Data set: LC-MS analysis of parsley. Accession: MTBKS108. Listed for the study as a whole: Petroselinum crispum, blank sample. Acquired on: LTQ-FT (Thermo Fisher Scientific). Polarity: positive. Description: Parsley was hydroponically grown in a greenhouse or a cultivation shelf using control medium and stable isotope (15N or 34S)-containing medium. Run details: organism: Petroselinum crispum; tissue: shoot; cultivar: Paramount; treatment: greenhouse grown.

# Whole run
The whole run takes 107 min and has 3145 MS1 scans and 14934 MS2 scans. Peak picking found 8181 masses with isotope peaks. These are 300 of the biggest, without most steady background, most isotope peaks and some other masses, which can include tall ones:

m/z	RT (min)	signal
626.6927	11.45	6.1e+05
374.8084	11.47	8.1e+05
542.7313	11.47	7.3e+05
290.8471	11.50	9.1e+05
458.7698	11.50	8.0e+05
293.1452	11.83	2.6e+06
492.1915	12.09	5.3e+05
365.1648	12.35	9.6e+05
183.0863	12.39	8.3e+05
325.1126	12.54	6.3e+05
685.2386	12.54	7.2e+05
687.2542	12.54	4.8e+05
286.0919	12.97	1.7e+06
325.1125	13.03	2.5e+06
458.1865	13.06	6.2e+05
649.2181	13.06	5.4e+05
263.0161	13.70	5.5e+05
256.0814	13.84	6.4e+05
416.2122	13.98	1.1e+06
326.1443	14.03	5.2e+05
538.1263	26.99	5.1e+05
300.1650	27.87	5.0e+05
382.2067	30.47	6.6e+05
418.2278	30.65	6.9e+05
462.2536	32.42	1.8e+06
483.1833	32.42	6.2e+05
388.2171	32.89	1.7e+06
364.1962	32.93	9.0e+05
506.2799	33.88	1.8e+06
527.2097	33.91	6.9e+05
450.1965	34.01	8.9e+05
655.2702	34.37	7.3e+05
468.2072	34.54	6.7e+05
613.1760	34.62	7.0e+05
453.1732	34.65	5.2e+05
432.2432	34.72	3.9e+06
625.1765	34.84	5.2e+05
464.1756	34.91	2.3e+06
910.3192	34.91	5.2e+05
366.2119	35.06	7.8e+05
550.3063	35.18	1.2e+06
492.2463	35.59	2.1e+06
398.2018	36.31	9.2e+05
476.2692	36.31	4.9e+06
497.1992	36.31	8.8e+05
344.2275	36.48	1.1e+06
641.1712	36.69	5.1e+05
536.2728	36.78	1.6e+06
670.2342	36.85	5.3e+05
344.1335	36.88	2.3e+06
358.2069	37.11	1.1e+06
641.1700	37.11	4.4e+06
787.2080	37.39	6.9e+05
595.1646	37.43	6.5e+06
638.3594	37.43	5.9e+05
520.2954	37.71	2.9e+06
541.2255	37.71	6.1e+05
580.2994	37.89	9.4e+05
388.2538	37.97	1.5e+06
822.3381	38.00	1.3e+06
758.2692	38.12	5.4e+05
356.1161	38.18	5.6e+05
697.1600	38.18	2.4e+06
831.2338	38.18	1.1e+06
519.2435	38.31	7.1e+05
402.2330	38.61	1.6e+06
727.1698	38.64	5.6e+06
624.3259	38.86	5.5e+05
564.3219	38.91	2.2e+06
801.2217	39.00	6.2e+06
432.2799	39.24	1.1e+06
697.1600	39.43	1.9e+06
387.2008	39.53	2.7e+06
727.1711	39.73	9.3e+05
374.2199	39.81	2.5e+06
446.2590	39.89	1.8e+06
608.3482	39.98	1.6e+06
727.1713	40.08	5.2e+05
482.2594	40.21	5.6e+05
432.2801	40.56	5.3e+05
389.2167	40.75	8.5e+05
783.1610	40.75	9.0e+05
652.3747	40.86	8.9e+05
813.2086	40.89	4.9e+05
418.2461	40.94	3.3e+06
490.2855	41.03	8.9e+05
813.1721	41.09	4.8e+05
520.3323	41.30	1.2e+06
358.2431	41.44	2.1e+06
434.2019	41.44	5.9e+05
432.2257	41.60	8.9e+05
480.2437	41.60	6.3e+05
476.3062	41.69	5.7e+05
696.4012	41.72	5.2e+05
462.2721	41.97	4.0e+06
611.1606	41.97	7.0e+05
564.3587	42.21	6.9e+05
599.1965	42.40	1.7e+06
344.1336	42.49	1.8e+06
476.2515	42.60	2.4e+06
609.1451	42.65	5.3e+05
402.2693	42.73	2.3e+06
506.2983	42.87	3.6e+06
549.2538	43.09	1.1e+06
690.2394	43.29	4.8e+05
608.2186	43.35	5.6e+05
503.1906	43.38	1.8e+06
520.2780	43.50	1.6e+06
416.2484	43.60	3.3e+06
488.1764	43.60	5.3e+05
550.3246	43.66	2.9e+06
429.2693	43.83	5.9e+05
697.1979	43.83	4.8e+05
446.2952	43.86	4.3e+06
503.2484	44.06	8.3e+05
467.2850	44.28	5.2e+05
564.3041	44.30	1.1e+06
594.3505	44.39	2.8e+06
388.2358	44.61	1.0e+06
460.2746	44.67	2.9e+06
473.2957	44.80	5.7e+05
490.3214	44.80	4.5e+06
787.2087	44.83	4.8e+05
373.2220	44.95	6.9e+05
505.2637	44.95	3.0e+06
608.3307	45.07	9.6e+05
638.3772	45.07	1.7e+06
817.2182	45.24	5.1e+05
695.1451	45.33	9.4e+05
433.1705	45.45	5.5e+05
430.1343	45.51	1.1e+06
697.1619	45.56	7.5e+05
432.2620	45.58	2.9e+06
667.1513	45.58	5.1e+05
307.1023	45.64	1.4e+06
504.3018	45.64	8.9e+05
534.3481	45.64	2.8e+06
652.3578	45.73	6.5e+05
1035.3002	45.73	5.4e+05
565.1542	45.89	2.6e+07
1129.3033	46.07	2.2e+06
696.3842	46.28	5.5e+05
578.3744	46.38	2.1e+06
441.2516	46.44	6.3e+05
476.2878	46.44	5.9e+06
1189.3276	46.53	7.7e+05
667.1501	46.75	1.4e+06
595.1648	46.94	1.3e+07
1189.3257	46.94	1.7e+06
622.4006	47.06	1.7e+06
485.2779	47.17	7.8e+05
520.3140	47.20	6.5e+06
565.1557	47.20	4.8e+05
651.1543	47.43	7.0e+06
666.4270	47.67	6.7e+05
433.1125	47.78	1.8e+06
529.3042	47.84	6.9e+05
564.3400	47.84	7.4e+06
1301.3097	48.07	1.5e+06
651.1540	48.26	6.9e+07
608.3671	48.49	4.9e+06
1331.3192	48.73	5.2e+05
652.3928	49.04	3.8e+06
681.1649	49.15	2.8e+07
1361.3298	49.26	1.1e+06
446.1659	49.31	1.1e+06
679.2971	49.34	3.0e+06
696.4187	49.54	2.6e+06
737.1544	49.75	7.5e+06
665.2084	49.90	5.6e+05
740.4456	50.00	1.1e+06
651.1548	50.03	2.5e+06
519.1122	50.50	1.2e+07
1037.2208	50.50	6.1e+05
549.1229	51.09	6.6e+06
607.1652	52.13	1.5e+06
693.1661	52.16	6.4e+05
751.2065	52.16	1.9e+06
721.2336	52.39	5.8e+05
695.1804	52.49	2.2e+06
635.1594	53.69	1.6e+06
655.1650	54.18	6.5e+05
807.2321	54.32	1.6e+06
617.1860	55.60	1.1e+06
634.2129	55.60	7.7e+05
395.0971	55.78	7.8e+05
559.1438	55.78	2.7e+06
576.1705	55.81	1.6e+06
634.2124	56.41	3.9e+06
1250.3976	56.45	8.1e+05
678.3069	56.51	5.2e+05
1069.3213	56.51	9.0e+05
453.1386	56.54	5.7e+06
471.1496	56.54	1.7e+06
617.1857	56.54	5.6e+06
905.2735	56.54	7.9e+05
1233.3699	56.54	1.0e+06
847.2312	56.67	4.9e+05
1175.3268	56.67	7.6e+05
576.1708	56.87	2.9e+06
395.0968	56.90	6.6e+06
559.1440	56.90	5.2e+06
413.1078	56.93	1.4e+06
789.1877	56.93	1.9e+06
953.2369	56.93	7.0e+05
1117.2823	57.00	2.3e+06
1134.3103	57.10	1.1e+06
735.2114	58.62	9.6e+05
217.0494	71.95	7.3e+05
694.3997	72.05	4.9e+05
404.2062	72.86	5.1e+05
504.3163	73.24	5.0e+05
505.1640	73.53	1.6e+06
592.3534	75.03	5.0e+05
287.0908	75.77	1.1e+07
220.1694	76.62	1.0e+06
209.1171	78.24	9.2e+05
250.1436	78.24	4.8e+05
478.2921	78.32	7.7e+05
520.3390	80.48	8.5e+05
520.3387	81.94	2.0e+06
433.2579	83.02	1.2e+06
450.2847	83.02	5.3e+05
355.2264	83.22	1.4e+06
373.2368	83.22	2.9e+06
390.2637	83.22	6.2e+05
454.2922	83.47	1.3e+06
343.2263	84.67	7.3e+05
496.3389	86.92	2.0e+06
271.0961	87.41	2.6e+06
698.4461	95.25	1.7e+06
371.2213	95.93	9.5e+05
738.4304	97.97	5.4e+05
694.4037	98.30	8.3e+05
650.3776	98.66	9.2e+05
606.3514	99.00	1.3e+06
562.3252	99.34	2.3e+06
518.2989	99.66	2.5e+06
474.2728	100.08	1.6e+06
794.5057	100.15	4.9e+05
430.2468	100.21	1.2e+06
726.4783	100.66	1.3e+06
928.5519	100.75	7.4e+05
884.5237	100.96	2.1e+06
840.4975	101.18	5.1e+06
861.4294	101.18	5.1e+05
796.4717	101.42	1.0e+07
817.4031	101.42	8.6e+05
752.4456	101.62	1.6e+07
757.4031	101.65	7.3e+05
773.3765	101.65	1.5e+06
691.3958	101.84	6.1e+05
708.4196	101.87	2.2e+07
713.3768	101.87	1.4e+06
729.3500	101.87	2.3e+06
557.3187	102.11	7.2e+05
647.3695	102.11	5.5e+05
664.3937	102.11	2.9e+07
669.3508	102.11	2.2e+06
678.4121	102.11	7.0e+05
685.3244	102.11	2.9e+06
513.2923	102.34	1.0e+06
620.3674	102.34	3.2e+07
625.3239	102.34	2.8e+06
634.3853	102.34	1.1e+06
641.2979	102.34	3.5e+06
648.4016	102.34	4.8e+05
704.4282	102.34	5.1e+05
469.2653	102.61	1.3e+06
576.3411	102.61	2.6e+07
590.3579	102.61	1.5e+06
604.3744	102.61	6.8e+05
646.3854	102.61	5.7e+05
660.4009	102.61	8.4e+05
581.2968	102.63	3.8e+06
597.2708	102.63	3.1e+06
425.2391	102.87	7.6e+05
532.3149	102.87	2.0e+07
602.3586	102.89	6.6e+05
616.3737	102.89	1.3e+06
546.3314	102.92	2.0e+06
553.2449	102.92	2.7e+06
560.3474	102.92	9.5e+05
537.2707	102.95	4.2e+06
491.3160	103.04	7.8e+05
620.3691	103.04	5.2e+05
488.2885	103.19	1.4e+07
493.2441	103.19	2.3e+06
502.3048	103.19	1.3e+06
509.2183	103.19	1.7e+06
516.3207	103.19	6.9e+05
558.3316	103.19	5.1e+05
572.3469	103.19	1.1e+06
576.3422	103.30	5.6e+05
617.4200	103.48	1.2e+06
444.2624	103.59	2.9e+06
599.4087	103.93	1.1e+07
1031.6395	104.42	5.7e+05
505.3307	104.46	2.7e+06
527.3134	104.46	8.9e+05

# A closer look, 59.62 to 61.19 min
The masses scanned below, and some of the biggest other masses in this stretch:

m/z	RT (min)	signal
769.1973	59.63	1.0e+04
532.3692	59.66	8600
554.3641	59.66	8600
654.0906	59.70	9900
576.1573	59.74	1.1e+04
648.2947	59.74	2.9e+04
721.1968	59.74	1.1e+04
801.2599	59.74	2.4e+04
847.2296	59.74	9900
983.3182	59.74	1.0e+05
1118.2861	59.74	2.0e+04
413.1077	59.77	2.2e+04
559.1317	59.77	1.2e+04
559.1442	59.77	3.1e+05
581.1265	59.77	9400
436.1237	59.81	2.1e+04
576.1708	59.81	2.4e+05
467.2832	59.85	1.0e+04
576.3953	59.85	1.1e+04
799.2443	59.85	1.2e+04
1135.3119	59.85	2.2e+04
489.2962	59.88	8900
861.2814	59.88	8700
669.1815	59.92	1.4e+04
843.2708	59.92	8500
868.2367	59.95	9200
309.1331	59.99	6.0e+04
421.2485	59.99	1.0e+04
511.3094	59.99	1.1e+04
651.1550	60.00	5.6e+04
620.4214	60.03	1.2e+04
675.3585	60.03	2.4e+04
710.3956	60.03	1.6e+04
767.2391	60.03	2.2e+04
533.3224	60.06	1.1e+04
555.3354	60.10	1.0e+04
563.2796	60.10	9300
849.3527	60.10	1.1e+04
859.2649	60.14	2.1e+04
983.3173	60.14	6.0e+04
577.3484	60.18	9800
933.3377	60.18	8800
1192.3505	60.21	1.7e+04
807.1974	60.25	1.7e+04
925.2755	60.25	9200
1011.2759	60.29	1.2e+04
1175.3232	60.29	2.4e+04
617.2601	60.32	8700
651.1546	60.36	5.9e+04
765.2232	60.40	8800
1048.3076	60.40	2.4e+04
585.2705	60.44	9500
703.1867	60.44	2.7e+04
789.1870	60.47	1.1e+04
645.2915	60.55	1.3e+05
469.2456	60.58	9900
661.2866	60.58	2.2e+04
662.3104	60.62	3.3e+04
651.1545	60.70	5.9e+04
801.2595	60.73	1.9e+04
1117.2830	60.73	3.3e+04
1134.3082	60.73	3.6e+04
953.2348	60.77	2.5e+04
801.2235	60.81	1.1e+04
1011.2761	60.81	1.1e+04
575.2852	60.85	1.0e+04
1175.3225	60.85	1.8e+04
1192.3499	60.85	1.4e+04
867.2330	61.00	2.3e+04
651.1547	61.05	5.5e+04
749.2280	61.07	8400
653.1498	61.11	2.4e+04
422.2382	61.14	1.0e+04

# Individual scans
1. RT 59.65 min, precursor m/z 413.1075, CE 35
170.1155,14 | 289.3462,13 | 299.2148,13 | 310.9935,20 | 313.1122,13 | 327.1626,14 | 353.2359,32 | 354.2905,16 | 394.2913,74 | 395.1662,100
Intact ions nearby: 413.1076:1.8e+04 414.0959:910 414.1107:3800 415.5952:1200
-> Best ion formula, uncertain: C18H21O11+. Another ion of the same compound would help confirm this. Much of the strong signal is not assigned to this ion.

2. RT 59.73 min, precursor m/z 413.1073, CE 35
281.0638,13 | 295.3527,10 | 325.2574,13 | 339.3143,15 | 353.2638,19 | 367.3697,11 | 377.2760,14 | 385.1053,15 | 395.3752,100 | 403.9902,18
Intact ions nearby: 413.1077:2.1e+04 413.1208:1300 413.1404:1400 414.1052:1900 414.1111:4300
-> Best ion formula, uncertain: C18H21O11+. Another ion of the same compound would help confirm this. Much of the strong signal is not assigned to this ion.

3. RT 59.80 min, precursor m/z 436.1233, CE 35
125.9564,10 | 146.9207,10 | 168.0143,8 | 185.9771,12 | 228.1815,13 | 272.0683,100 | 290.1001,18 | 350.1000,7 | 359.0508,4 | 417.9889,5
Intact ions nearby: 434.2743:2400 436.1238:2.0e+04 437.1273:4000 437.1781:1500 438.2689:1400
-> Best ion formula, uncertain: C20H22NO10+. Another ion of the same compound would help confirm this. Confidence 0.85.
Fragment ions: m/z 168.0143 C3H6NO7+; m/z 272.0683 C15H12O5+•; m/z 290.1001 C12H18O8+•

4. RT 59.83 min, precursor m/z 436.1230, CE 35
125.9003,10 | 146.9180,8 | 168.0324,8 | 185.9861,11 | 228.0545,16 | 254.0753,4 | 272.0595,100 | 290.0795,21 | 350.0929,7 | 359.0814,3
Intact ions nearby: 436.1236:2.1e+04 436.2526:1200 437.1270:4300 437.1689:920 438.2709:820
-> Best ion formula, uncertain: C20H22NO10+. Another ion of the same compound would help confirm this.

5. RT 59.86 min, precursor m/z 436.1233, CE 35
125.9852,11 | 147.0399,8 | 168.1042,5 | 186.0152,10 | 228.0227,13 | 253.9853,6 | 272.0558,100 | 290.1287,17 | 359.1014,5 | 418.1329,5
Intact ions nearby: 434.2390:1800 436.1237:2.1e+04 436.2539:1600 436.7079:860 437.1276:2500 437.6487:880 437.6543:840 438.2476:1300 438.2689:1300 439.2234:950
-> Best ion formula, uncertain: C20H22NO10+. Another ion of the same compound would help confirm this. Confidence 0.79.
Fragment ions: m/z 272.0558 C14H10NO5+

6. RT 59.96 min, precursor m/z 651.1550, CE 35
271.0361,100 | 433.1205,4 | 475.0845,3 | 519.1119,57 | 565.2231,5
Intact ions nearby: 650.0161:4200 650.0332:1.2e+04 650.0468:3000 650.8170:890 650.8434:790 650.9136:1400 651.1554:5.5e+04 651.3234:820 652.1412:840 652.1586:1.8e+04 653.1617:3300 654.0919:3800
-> Ion formula C29H31O17+; adduct and structure open. This scan alone may not settle the call. Much of the strong signal is not assigned to this ion.

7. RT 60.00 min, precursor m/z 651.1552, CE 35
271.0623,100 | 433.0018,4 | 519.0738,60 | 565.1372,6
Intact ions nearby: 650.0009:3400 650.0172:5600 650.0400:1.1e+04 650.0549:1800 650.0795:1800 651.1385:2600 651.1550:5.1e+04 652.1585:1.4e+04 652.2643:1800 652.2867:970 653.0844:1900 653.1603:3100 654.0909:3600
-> Ion formula C29H31O17+; adduct and structure open. This scan alone may not settle the call.

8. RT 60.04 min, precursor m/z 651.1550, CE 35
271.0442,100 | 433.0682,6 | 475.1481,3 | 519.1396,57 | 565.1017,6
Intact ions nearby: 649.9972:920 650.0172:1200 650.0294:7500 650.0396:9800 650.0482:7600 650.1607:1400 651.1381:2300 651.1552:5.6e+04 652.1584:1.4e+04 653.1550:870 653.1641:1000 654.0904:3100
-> Ion formula C29H31O17+; adduct and structure open. This scan alone may not settle the call. Confidence 0.98.
Fragment ions: m/z 271.0442 C11H11O8+

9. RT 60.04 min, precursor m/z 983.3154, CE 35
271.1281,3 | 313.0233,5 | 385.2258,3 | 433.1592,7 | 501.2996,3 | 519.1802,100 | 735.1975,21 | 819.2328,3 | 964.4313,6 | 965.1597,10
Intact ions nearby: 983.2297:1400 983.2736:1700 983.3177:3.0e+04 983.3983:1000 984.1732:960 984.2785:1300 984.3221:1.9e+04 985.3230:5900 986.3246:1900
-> Best ion formula, uncertain: C46H56NaO22+. Confidence 0.54.
Fragment ions: m/z 433.1592 C33H21O+

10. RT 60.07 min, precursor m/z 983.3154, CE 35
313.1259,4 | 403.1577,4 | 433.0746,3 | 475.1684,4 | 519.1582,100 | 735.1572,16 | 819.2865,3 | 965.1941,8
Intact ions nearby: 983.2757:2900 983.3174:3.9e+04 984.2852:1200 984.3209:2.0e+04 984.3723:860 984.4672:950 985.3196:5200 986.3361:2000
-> Best ion formula, uncertain: C46H56NaO22+. Confidence 0.57.
Fragment ions: m/z 735.1572 C27H36NaO22+

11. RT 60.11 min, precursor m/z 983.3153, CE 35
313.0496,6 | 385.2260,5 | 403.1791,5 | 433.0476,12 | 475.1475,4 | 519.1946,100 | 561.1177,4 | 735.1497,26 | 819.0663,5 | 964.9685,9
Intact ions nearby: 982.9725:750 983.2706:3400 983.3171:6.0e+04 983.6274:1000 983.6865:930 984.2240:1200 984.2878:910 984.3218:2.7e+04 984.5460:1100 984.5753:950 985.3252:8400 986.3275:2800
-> Best ion formula, uncertain: C46H56NaO22+. Confidence 0.54.

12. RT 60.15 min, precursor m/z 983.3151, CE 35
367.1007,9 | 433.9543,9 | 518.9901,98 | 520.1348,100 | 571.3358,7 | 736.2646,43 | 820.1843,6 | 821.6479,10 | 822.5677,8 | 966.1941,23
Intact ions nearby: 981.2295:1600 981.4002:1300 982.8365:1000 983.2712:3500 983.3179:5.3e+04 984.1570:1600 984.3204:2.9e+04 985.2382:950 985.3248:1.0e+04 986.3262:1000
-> Best ion formula, uncertain: C46H56NaO22+. Confidence 0.52.
Fragment ions: m/z 367.1007 C15H20NaO9+; m/z 518.9901 C17H11O19+

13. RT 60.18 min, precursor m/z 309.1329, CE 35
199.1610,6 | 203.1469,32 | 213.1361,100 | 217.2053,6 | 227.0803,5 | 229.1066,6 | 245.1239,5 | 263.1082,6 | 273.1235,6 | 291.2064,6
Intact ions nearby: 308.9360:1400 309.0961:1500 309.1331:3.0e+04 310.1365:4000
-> Ion formula C16H21O6+; adduct and structure open. This scan alone may not settle the call. Much of the strong signal is not assigned to this ion.

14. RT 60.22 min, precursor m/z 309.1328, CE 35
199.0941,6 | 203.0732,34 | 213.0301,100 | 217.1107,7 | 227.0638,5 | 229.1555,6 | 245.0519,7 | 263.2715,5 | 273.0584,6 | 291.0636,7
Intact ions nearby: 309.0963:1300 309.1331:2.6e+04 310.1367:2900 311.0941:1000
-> Ion formula C16H21O6+; adduct and structure open. This scan alone may not settle the call. Much of the strong signal is not assigned to this ion.

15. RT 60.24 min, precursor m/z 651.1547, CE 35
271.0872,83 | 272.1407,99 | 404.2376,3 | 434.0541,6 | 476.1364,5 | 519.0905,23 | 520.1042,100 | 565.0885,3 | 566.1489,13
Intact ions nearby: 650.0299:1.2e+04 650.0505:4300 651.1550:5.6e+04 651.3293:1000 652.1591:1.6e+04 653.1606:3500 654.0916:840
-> Ion formula C29H31O17+; adduct and structure open. This scan alone may not settle the call. Confidence 0.98.
Fragment ions: m/z 272.1407 C17H20O3+•; m/z 519.0905 C27H19O11+; m/z 520.1042 C20H24O16+•

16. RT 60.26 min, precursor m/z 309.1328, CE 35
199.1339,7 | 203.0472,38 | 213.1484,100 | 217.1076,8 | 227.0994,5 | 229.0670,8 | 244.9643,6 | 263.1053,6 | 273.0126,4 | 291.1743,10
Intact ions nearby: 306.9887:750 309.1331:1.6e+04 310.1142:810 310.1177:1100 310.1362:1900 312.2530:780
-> Ion formula C16H21O6+; adduct and structure open. This scan alone may not settle the call.

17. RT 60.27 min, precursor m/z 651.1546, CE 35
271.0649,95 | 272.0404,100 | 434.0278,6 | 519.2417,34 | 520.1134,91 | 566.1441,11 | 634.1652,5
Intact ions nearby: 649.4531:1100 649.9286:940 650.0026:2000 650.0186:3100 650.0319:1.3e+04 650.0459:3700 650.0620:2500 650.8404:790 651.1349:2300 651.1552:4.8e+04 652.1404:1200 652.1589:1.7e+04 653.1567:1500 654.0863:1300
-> Ion formula C29H31O17+; adduct and structure open. This scan alone may not settle the call. Much of the strong signal is not assigned to this ion.

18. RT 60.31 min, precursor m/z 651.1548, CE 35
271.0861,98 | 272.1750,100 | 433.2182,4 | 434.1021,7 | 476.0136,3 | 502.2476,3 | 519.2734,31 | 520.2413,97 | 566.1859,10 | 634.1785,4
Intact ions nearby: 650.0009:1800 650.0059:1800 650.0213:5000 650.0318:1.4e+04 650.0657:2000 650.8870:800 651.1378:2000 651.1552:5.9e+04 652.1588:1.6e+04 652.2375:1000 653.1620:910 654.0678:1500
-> Ion formula C29H31O17+; adduct and structure open. This scan alone may not settle the call. Much of the strong signal is not assigned to this ion.

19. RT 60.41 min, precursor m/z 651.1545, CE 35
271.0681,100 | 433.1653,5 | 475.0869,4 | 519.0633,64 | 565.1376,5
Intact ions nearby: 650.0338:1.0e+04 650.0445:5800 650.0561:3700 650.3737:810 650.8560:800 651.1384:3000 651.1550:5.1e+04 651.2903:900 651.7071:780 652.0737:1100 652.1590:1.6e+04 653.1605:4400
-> Ion formula C29H31O17+; adduct and structure open. This scan alone may not settle the call.

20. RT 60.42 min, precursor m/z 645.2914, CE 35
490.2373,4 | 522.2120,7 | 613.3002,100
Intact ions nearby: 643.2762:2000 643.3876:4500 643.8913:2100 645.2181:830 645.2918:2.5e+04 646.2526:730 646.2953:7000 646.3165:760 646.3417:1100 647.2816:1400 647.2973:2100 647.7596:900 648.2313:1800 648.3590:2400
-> Tentative formulas, best first: C35H41N4O8+, score 0.08.

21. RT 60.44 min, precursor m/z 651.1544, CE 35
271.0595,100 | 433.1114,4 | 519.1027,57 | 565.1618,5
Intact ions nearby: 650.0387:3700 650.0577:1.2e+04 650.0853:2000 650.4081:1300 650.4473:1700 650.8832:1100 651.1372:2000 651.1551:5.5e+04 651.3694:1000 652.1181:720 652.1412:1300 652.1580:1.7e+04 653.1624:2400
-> Ion formula C29H31O17+; adduct and structure open. This scan alone may not settle the call. Confidence 0.98.
Fragment ions: m/z 271.0595 C15H11O5+; m/z 433.1114 C21H21O10+

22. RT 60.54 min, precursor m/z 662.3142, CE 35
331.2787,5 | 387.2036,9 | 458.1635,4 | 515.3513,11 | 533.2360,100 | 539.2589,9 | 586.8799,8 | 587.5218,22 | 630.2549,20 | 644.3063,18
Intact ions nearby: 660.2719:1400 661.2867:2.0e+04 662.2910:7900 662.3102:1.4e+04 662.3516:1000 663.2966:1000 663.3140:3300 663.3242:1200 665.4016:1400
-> Level 4: C37H45FN3O5P | [M+H]+.
Fragment ions: m/z 331.2787 C23H36F+; m/z 387.2036 C18H32N2O5P+; m/z 515.3513 C33H45N3O2+•; m/z 644.3063 C37H44FN3O4P+

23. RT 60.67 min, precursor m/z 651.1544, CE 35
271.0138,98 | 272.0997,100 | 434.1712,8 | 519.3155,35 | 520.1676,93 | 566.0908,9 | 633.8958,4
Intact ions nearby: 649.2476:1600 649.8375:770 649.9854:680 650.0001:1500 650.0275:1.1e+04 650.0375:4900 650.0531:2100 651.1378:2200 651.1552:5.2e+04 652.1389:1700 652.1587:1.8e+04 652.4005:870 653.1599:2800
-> Ion formula C29H31O17+; adduct and structure open. This scan alone may not settle the call. Much of the strong signal is not assigned to this ion.

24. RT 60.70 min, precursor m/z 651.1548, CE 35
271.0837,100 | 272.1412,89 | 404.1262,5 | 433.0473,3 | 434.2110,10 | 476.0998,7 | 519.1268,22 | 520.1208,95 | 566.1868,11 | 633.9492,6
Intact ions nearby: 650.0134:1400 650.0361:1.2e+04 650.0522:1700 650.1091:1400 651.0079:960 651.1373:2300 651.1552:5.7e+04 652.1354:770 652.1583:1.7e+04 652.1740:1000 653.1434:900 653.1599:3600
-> Ion formula C29H31O17+; adduct and structure open. This scan alone may not settle the call. Confidence 0.98.
Fragment ions: m/z 272.1412 C17H20O3+•; m/z 519.1268 C28H23O10+; m/z 520.1208 C24H24O13+•

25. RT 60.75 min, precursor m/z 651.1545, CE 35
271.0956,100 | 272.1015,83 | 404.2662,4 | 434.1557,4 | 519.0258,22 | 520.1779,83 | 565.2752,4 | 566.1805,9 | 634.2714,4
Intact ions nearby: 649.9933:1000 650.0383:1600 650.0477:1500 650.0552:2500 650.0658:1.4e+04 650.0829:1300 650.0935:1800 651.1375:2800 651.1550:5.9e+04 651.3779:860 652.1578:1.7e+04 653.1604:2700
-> Ion formula C29H31O17+; adduct and structure open. This scan alone may not settle the call. Much of the strong signal is not assigned to this ion.

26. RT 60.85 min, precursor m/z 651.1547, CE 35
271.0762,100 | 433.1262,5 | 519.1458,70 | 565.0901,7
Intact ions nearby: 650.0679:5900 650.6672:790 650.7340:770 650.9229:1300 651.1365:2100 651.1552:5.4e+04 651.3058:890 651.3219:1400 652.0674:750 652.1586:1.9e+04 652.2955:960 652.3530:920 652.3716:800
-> Ion C29H31O17+, likely [M+H]+ of C29H30O17; structure open. This scan alone may not settle the call. Confidence 0.77.
Fragment ions: m/z 271.0762 C19H11O2+

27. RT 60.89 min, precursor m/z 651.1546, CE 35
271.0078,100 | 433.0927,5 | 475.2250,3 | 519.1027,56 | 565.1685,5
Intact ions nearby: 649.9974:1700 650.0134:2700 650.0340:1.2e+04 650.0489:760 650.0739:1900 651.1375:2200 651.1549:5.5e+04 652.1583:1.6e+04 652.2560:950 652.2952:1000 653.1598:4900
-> Ion C29H31O17+, likely [M+H]+ of C29H30O17; structure open. This scan alone may not settle the call. Confidence 0.77.
Fragment ions: m/z 271.0078 C10H7O9+

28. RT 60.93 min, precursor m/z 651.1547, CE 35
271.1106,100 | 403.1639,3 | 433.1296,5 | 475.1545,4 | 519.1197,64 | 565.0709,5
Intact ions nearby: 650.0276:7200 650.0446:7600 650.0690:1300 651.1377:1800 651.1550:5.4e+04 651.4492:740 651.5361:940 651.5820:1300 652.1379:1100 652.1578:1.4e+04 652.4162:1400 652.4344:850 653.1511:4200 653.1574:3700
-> Ion C29H31O17+, likely [M+H]+ of C29H30O17; structure open. This scan alone may not settle the call. Confidence 0.77.
Fragment ions: m/z 271.1106 C20H15O+; m/z 433.1296 C25H21O7+

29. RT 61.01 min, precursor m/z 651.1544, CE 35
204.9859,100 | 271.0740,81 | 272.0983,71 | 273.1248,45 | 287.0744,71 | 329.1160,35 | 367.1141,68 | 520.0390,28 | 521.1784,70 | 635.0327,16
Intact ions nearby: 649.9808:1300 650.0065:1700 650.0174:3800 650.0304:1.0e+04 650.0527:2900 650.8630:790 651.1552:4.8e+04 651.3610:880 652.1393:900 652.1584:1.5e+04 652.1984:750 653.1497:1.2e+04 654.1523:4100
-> Ion formula C29H31O17+; adduct and structure open. This scan alone may not settle the call.

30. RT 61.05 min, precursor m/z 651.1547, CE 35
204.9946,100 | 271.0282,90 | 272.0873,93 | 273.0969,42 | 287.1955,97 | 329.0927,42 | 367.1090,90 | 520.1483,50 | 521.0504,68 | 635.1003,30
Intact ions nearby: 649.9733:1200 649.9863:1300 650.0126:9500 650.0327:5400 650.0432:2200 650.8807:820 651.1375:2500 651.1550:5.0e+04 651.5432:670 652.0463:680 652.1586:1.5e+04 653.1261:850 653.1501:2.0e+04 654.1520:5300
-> Ion formula C29H31O17+; adduct and structure open. This scan alone may not settle the call. Much of the strong signal is not assigned to this ion.

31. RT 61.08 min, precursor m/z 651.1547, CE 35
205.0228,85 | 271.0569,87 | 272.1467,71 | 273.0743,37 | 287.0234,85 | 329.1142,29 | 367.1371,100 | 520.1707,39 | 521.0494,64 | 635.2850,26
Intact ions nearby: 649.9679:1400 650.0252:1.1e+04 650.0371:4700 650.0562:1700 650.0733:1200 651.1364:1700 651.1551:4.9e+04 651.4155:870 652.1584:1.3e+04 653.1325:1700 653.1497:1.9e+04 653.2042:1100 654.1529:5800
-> Ion formula C29H31O17+; adduct and structure open. This scan alone may not settle the call.

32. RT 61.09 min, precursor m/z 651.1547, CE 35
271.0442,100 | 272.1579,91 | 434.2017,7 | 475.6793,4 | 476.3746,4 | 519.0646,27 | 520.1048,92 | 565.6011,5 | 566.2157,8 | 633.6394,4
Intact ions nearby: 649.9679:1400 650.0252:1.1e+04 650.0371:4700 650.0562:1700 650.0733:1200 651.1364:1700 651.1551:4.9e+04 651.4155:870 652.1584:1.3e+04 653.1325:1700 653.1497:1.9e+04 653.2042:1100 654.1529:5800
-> Ion formula C29H31O17+; adduct and structure open. This scan alone may not settle the call. Confidence 0.98.
Fragment ions: m/z 271.0442 C11H11O8+; m/z 520.1048 C20H24O16+•

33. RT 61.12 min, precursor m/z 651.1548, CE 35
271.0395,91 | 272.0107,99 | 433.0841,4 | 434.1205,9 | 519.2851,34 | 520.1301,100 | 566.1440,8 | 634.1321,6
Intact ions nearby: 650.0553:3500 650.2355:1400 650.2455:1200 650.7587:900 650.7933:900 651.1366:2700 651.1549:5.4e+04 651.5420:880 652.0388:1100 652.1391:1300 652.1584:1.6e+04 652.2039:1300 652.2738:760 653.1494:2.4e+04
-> Ion formula C29H31O17+; adduct and structure open. This scan alone may not settle the call. Confidence 0.98.

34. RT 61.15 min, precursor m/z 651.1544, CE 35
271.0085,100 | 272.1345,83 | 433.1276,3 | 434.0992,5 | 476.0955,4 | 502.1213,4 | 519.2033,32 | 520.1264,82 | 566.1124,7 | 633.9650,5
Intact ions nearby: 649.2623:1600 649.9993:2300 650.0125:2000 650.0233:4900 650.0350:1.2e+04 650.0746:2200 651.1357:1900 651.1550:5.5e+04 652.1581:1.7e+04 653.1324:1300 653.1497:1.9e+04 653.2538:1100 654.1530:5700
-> Ion formula C29H31O17+; adduct and structure open. This scan alone may not settle the call. Much of the strong signal is not assigned to this ion.

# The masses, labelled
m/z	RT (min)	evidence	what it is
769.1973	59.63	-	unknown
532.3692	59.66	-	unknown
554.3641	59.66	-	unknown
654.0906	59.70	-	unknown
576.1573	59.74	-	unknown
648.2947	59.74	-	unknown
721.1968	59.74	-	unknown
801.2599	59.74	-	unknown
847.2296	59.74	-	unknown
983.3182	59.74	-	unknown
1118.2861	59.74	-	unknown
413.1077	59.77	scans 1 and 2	tentatively C18H21O11+ (the spectrum may be mixed)
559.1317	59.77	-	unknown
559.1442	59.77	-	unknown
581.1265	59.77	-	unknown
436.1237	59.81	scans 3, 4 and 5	tentatively C20H22NO10+
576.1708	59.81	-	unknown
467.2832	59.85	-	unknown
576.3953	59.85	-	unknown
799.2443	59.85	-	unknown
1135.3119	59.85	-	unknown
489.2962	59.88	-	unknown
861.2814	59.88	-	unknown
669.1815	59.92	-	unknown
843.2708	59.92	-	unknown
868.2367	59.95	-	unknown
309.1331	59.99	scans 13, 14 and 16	probably C16H21O6+ (the spectrum may be mixed)
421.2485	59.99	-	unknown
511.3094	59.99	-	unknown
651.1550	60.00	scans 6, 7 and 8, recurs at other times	probably C29H31O17+ (the spectrum may be mixed) (perhaps background, or a peak's tail)
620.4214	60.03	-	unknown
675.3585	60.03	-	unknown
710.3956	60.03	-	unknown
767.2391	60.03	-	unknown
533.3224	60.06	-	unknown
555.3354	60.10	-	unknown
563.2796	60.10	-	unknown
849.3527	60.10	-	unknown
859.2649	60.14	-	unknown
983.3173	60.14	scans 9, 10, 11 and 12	tentatively C46H56NaO22+
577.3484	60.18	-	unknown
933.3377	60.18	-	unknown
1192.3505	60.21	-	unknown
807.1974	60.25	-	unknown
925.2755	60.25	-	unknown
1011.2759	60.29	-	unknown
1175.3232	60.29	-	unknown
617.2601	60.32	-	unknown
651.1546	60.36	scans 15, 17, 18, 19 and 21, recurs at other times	probably C29H31O17+ (perhaps background, or a peak's tail)
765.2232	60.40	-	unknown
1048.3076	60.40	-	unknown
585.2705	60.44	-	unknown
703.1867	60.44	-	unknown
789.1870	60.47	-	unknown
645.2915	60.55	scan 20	unknown
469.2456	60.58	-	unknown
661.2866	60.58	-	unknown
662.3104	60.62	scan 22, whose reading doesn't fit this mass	unknown
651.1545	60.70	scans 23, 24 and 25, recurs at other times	probably C29H31O17+ (the spectrum may be mixed) (perhaps background, or a peak's tail)
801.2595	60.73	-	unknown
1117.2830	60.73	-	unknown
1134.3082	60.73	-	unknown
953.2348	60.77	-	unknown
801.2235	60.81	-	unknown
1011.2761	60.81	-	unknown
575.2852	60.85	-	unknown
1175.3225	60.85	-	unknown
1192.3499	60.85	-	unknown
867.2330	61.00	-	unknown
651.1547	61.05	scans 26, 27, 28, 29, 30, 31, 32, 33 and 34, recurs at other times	probably C29H30O17 [M+H]+ (perhaps background, or a peak's tail)
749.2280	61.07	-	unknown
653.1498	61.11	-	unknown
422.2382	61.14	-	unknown